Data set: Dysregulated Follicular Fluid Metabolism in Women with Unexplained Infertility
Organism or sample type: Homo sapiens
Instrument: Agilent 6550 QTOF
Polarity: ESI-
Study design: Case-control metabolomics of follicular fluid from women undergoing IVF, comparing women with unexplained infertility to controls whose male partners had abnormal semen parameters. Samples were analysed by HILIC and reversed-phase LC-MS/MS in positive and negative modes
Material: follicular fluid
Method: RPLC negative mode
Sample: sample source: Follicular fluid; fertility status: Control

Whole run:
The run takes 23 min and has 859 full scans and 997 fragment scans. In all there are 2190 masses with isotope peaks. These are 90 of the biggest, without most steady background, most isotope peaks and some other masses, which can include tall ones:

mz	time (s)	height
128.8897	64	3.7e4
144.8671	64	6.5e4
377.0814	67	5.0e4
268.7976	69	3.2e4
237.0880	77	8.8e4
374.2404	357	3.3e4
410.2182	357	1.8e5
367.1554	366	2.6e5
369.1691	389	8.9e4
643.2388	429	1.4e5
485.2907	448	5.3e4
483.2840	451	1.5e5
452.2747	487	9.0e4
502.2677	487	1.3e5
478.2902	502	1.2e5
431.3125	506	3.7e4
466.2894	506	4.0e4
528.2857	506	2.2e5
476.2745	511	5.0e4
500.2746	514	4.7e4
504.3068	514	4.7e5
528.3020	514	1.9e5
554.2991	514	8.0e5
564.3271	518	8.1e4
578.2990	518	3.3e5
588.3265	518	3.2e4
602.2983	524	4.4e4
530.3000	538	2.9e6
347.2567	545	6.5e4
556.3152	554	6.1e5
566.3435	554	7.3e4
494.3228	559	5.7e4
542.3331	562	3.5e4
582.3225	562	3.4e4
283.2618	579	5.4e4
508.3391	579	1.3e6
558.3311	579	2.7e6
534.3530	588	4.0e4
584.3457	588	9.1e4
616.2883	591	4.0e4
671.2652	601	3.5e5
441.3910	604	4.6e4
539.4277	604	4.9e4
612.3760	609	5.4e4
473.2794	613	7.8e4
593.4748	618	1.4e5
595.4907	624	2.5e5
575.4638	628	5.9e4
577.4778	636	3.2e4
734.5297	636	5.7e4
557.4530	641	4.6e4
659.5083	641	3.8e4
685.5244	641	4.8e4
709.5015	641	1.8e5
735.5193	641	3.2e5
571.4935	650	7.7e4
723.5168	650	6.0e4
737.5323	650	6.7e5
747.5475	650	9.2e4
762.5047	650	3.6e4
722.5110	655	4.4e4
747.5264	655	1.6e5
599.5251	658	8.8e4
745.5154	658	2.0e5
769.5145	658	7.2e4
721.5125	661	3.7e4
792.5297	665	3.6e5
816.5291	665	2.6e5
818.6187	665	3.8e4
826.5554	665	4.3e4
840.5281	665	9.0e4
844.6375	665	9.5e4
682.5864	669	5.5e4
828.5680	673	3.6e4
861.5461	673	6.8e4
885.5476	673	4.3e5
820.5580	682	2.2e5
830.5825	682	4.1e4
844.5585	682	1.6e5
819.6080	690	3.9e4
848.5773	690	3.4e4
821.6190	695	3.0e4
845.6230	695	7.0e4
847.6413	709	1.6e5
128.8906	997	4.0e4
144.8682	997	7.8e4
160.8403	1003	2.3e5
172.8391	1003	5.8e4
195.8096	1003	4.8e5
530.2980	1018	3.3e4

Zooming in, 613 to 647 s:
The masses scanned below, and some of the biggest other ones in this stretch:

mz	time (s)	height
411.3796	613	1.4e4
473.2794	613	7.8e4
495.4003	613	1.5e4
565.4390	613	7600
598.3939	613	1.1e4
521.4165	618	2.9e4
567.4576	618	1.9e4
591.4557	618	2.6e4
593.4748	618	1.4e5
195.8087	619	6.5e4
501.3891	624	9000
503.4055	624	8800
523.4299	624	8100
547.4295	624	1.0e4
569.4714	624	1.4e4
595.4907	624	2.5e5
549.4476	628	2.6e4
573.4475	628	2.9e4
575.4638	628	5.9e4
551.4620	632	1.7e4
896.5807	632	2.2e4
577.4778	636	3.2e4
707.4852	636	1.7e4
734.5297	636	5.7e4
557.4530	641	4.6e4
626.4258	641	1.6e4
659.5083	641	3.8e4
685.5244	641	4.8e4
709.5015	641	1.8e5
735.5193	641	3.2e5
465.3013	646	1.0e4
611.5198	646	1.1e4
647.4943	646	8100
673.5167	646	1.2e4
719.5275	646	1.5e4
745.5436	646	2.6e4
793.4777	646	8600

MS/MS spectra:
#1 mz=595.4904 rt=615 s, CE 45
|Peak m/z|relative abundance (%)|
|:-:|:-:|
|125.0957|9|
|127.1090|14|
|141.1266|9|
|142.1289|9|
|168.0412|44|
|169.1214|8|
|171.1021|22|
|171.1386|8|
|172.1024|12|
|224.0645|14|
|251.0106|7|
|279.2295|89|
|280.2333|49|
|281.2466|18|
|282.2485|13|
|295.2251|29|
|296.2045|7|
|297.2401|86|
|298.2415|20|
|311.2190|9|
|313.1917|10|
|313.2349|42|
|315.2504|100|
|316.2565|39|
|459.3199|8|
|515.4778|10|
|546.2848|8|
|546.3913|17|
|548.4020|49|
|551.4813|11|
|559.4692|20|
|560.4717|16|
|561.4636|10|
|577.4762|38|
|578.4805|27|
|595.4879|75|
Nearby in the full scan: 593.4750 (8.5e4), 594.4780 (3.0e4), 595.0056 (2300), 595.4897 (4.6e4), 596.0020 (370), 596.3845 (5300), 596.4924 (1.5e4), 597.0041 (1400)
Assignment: Tentative composition C36H67O6-. The call may need more than this one scan. Confidence 0.79.
Peaks: 595.4879 C36H67O6- (precursor); 577.4762 C36H65O5- (loss of H2O); 559.4692 C36H63O4- (loss of 2 H2O); 515.4778 C35H63O2- (loss of CH4O4); 315.2504 C18H35O4-; 313.2349 C18H33O4-; 311.2190 C18H31O4-; 297.2401 C18H33O3-; 295.2251 C18H31O3-; 281.2466 C18H33O2-; 279.2295 C18H31O2-; 171.1386 C10H19O2-; 171.1021 C9H15O3-; 169.1214 C10H17O2-; 168.0412 C8H8O4-•; 141.1266 C9H17O-; 125.0957 C8H13O-

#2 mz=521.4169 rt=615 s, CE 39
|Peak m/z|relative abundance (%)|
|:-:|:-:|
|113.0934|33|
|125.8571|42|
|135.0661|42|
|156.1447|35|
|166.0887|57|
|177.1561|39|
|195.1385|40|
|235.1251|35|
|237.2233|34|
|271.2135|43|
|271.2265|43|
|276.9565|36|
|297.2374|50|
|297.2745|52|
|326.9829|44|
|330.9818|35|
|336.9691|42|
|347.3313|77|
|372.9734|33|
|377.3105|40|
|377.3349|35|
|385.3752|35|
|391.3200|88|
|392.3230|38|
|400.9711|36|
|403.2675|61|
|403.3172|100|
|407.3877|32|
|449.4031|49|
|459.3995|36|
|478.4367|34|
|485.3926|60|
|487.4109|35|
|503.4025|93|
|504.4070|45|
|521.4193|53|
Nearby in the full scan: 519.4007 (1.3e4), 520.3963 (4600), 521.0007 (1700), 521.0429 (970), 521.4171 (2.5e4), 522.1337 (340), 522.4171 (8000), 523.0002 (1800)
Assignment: Tentative composition C32H57O5-. A better scan would help confirm this. Some main peaks are unassigned, so the spectrum may be mixed.

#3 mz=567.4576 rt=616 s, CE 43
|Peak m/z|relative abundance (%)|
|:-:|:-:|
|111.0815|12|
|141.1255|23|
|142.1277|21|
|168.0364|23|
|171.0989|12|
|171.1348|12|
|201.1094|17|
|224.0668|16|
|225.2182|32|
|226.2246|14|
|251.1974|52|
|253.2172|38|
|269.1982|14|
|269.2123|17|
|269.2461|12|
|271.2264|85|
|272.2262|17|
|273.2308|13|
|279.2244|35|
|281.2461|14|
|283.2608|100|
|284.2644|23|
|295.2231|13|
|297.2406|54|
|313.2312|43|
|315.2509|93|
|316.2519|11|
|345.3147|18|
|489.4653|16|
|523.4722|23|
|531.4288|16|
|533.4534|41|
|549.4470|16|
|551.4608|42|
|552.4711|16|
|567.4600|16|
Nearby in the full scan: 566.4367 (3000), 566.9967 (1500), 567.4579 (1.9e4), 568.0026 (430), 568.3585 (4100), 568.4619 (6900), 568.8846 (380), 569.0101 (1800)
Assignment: Mass differences fit H2O to 549.4470.

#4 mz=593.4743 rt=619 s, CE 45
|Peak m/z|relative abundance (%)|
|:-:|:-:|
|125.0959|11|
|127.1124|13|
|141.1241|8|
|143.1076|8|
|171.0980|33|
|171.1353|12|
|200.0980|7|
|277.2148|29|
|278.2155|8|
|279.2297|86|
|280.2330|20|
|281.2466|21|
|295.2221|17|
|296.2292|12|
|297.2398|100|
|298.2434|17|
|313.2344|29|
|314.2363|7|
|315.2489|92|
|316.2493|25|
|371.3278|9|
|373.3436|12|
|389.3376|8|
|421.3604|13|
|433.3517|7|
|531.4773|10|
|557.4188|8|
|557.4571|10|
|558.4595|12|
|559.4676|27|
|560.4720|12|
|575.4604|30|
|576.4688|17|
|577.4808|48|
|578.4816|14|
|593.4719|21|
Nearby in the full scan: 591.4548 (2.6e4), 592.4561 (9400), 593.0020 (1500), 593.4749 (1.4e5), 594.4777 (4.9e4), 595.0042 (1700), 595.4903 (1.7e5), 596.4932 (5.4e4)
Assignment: Tentative composition C36H65O6-. This ion alone may not settle the call. Confidence 0.68.
Peaks: 593.4719 C36H65O6- (precursor); 576.4688 C36H64O5-•; 575.4604 C36H63O5- (loss of H2O); 558.4595 C36H62O4-•; 433.3517 C24H49O6- (loss of C12H16); 389.3376 C26H45O2-; 373.3436 C26H45O-; 371.3278 C26H43O-; 313.2344 C18H33O4-; 297.2398 C18H33O3-; 281.2466 C18H33O2-; 279.2297 C18H31O2-; 277.2148 C18H29O2-; 127.1124 C8H15O-; 125.0959 C8H13O-

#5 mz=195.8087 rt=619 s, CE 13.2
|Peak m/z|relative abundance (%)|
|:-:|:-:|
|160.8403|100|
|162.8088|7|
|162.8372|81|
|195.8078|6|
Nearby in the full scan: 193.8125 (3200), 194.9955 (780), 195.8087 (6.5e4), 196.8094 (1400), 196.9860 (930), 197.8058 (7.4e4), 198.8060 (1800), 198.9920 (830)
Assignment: Reads as inorganic or metal-containing ion. Confidence 0.80.

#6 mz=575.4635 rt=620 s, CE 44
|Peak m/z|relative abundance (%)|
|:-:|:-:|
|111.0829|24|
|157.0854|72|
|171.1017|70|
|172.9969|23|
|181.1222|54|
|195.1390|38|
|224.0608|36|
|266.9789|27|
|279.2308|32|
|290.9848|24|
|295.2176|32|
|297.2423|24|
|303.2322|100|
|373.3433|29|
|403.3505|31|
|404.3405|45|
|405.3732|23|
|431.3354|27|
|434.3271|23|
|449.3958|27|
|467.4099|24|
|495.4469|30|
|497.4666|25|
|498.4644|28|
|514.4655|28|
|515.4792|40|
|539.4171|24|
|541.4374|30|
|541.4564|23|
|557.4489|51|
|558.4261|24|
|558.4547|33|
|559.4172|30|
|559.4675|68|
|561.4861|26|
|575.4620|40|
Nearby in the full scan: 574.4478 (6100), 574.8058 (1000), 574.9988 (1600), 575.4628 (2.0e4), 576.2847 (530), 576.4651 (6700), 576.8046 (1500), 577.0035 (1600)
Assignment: Tentative composition C36H63O5-.

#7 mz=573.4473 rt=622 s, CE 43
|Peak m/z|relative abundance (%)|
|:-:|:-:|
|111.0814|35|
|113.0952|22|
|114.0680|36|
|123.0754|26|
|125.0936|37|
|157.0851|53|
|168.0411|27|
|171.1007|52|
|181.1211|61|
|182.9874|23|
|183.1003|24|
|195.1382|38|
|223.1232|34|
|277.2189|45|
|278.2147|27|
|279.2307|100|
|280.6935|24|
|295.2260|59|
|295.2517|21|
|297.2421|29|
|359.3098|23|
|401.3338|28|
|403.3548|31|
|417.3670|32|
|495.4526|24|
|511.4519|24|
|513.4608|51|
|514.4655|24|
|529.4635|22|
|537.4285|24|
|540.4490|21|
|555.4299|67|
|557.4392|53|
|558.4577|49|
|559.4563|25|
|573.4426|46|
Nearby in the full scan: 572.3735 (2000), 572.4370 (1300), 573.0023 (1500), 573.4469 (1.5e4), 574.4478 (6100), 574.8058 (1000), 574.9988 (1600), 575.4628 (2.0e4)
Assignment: Tentative composition C36H61O5-.

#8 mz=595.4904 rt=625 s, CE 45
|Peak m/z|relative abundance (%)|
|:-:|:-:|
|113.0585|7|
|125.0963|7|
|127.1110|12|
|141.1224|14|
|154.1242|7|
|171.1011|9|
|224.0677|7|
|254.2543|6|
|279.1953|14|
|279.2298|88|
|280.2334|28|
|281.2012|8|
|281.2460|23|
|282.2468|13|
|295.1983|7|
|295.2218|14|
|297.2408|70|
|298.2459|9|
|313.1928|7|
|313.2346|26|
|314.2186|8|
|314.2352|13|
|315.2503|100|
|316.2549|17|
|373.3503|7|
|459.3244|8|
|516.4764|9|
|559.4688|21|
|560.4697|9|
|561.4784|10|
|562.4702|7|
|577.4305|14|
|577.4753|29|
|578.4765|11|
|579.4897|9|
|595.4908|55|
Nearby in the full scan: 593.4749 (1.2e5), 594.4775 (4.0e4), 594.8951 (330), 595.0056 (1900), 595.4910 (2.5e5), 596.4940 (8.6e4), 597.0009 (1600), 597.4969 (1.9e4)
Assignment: Tentative composition C36H67O6-. The call may need more than this one scan. Confidence 0.75.
Peaks: 595.4908 C36H67O6- (precursor); 559.4688 C36H63O4- (loss of 2 H2O); 315.2503 C18H35O4-; 313.2346 C18H33O4-; 297.2408 C18H33O3-; 281.2460 C18H33O2-; 279.2298 C18H31O2-; 279.1953 C17H27O3-; 171.1011 C9H15O3-; 127.1110 C8H15O-; 125.0963 C8H13O-

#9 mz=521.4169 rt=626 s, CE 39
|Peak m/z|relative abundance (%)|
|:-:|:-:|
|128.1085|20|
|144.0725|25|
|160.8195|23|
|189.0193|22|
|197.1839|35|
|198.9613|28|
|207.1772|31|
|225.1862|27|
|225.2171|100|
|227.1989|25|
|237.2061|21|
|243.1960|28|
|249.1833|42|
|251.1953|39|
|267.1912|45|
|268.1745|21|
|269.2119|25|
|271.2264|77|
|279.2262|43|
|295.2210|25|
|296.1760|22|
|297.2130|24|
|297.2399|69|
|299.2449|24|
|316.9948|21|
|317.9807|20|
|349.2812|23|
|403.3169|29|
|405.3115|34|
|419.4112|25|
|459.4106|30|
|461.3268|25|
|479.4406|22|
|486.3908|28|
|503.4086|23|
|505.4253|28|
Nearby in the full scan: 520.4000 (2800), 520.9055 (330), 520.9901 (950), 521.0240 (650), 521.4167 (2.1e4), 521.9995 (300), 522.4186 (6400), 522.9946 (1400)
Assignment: Tentative composition C32H57O5-. Some main peaks are unassigned, so the spectrum may be mixed.

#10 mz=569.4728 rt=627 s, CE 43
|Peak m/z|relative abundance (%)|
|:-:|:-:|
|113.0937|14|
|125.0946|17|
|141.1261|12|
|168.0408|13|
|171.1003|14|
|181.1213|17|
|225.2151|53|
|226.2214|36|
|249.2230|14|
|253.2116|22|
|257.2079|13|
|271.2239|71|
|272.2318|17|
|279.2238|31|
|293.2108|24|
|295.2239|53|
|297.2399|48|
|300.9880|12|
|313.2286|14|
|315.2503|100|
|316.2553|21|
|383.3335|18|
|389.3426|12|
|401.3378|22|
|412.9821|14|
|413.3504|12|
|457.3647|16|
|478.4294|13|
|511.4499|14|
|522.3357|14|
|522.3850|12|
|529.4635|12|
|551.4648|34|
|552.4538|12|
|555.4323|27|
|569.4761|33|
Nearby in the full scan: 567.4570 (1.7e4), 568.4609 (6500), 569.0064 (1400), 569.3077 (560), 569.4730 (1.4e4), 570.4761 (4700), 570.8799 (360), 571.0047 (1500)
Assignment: Tentative composition C34H65O6-. Some main peaks are unassigned, so the spectrum may be mixed.

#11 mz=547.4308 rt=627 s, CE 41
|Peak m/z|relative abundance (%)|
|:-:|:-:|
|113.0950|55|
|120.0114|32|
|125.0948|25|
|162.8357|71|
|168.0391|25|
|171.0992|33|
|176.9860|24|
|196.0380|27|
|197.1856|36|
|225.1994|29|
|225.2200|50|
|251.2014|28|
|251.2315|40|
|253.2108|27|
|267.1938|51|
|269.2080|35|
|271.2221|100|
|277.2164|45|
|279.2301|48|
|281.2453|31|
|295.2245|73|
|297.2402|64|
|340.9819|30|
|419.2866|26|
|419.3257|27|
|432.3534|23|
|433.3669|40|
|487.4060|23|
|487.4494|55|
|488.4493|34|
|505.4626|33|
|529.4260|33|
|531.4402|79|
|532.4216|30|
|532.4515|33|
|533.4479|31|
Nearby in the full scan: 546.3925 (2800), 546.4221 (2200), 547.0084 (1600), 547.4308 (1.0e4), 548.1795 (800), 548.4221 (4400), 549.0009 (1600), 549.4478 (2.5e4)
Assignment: No confident match or formula.

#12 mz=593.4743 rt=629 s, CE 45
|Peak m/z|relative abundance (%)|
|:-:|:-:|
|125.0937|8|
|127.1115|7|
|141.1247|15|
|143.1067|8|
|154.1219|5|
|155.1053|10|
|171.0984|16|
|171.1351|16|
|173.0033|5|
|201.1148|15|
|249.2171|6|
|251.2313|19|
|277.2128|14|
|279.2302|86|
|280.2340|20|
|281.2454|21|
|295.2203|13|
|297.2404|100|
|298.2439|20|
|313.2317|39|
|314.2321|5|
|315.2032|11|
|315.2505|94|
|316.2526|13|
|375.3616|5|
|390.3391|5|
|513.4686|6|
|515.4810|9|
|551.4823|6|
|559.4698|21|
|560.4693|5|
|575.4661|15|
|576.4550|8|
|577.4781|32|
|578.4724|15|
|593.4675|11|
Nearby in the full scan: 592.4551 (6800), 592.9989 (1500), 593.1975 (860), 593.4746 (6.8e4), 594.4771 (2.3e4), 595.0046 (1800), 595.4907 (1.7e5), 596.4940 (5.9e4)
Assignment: Tentative composition C36H65O6-. This ion alone may not settle the call. Confidence 0.85.
Peaks: 593.4675 C36H65O6- (precursor); 575.4661 C36H63O5- (loss of H2O); 515.4810 C35H63O2- (loss of CH2O4); 375.3616 C26H47O-; 315.2505 C18H35O4-; 297.2404 C18H33O3-; 281.2454 C18H33O2-; 279.2302 C18H31O2-; 143.1067 C8H15O2-; 127.1115 C8H15O-

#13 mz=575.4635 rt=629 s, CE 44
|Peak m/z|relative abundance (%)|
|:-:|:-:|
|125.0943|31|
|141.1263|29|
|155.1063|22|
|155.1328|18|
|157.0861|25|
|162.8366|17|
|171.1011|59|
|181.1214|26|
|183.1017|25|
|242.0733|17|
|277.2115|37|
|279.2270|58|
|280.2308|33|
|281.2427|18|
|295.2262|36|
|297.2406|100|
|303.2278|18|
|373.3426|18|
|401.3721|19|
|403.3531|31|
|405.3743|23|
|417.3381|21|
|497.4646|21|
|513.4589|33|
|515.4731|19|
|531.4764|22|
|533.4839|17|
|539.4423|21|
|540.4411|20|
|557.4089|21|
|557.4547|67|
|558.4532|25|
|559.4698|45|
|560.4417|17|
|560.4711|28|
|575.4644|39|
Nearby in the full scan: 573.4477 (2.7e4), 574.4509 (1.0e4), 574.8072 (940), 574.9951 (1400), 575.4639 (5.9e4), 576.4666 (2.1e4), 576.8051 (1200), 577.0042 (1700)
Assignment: Tentative composition C36H63O5-.

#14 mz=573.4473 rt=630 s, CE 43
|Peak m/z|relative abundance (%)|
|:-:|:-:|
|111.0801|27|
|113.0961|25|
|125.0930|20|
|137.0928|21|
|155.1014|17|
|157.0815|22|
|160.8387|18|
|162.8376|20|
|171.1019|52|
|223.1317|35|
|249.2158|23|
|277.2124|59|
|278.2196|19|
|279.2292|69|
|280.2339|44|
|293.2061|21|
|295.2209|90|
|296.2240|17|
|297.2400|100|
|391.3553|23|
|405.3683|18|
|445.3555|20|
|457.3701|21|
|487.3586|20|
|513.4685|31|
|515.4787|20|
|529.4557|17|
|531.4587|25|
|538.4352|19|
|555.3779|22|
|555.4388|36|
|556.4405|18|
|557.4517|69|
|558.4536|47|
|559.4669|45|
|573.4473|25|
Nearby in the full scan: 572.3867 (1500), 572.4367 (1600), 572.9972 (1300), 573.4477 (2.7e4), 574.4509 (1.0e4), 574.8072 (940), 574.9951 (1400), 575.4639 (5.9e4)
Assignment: Tentative composition C36H61O5-. A better scan would help confirm this. Some main peaks are unassigned, so the spectrum may be mixed.

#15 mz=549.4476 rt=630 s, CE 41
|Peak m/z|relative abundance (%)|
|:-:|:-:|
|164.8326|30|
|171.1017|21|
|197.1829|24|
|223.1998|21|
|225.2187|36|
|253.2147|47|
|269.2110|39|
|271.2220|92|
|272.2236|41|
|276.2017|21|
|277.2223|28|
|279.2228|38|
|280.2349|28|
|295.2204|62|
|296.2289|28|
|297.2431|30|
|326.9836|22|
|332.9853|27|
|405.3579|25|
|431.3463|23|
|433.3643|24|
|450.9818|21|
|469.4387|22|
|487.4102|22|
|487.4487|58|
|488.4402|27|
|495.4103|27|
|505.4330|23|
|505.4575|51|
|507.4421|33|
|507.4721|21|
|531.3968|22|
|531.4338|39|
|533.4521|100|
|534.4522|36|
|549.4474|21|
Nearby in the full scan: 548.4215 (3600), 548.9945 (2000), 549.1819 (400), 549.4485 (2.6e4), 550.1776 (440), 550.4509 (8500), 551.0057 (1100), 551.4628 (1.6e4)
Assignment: Tentative composition C34H61O5-. Some main peaks are unassigned, so the spectrum may be mixed.

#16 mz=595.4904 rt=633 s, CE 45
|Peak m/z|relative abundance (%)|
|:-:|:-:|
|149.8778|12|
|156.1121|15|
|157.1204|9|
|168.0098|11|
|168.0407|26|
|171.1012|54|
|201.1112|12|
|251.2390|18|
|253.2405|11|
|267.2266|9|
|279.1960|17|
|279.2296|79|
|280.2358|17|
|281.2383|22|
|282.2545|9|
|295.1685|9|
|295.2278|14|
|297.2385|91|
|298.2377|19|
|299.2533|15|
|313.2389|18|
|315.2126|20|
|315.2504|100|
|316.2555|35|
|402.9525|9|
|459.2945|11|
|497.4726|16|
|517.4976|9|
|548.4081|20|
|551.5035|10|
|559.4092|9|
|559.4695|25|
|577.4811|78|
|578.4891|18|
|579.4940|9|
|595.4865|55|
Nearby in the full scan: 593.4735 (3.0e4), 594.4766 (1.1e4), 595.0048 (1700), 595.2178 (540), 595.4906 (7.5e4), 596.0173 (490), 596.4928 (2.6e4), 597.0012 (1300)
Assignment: Tentative composition C36H67O6-. The call may need more than this one scan. Confidence 0.79.
Peaks: 595.4865 C36H67O6- (precursor); 578.4891 C36H66O5-•; 577.4811 C36H65O5- (loss of H2O); 559.4695 C36H63O4- (loss of 2 H2O); 517.4976 C35H65O2- (loss of CH2O4); 315.2504 C18H35O4-; 279.2296 C18H31O2-; 201.1112 C10H17O4-; 171.1012 C9H15O3-; 168.0407 C8H8O4-•

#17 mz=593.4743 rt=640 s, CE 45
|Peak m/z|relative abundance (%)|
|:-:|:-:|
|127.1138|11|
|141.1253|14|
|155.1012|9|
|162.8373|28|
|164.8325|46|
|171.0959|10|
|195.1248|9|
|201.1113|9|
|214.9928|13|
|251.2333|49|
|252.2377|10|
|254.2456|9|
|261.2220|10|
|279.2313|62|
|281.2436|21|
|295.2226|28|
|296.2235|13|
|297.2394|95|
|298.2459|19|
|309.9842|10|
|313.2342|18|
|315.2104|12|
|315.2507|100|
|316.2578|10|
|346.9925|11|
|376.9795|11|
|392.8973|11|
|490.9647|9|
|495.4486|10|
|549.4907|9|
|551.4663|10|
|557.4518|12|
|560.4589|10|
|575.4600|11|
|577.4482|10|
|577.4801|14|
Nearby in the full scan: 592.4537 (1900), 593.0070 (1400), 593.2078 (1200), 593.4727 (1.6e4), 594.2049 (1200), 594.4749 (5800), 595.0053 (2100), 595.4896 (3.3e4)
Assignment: Tentative composition C36H65O6-.

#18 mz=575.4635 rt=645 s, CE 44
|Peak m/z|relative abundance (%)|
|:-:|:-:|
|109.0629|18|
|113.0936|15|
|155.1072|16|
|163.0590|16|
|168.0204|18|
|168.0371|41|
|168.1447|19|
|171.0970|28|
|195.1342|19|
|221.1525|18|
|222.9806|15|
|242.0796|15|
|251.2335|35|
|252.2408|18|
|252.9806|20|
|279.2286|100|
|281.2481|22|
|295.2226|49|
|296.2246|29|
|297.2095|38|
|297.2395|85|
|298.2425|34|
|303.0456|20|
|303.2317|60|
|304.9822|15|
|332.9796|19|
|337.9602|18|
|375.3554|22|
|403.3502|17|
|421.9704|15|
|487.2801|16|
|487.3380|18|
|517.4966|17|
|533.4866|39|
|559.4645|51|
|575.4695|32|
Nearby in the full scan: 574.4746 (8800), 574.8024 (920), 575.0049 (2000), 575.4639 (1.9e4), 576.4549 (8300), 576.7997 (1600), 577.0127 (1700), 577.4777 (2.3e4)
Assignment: The ion is C36H63O5-. A better scan would help confirm this. Some main peaks are unassigned, so the spectrum may be mixed.

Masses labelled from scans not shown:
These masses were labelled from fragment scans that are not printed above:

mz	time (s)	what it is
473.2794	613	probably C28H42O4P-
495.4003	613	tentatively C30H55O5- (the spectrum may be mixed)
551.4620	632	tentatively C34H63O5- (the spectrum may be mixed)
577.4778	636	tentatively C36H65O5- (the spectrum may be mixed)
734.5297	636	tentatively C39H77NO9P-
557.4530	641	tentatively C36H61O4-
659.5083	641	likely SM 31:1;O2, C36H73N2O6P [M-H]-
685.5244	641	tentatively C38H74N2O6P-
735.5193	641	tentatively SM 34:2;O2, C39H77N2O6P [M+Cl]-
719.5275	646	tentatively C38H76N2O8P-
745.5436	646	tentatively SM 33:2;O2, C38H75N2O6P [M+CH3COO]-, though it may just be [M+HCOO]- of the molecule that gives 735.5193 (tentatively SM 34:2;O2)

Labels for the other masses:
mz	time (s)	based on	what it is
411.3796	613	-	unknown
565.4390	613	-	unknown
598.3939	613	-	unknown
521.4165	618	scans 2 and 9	tentatively C32H57O5- (the spectrum may be mixed)
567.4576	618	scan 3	unknown
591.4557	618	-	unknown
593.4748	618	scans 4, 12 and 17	tentatively C36H65O6-
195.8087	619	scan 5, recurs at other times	probably an inorganic or metal-containing ion (perhaps background, or a peak's tail)
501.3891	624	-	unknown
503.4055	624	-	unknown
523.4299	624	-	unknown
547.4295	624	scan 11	unknown
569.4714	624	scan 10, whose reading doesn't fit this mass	unknown
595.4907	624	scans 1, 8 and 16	tentatively C36H67O6-
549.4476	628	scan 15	tentatively C34H61O5- (the spectrum may be mixed)
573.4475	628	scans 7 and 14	tentatively C36H61O5-
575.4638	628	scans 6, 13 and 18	tentatively C36H63O5-
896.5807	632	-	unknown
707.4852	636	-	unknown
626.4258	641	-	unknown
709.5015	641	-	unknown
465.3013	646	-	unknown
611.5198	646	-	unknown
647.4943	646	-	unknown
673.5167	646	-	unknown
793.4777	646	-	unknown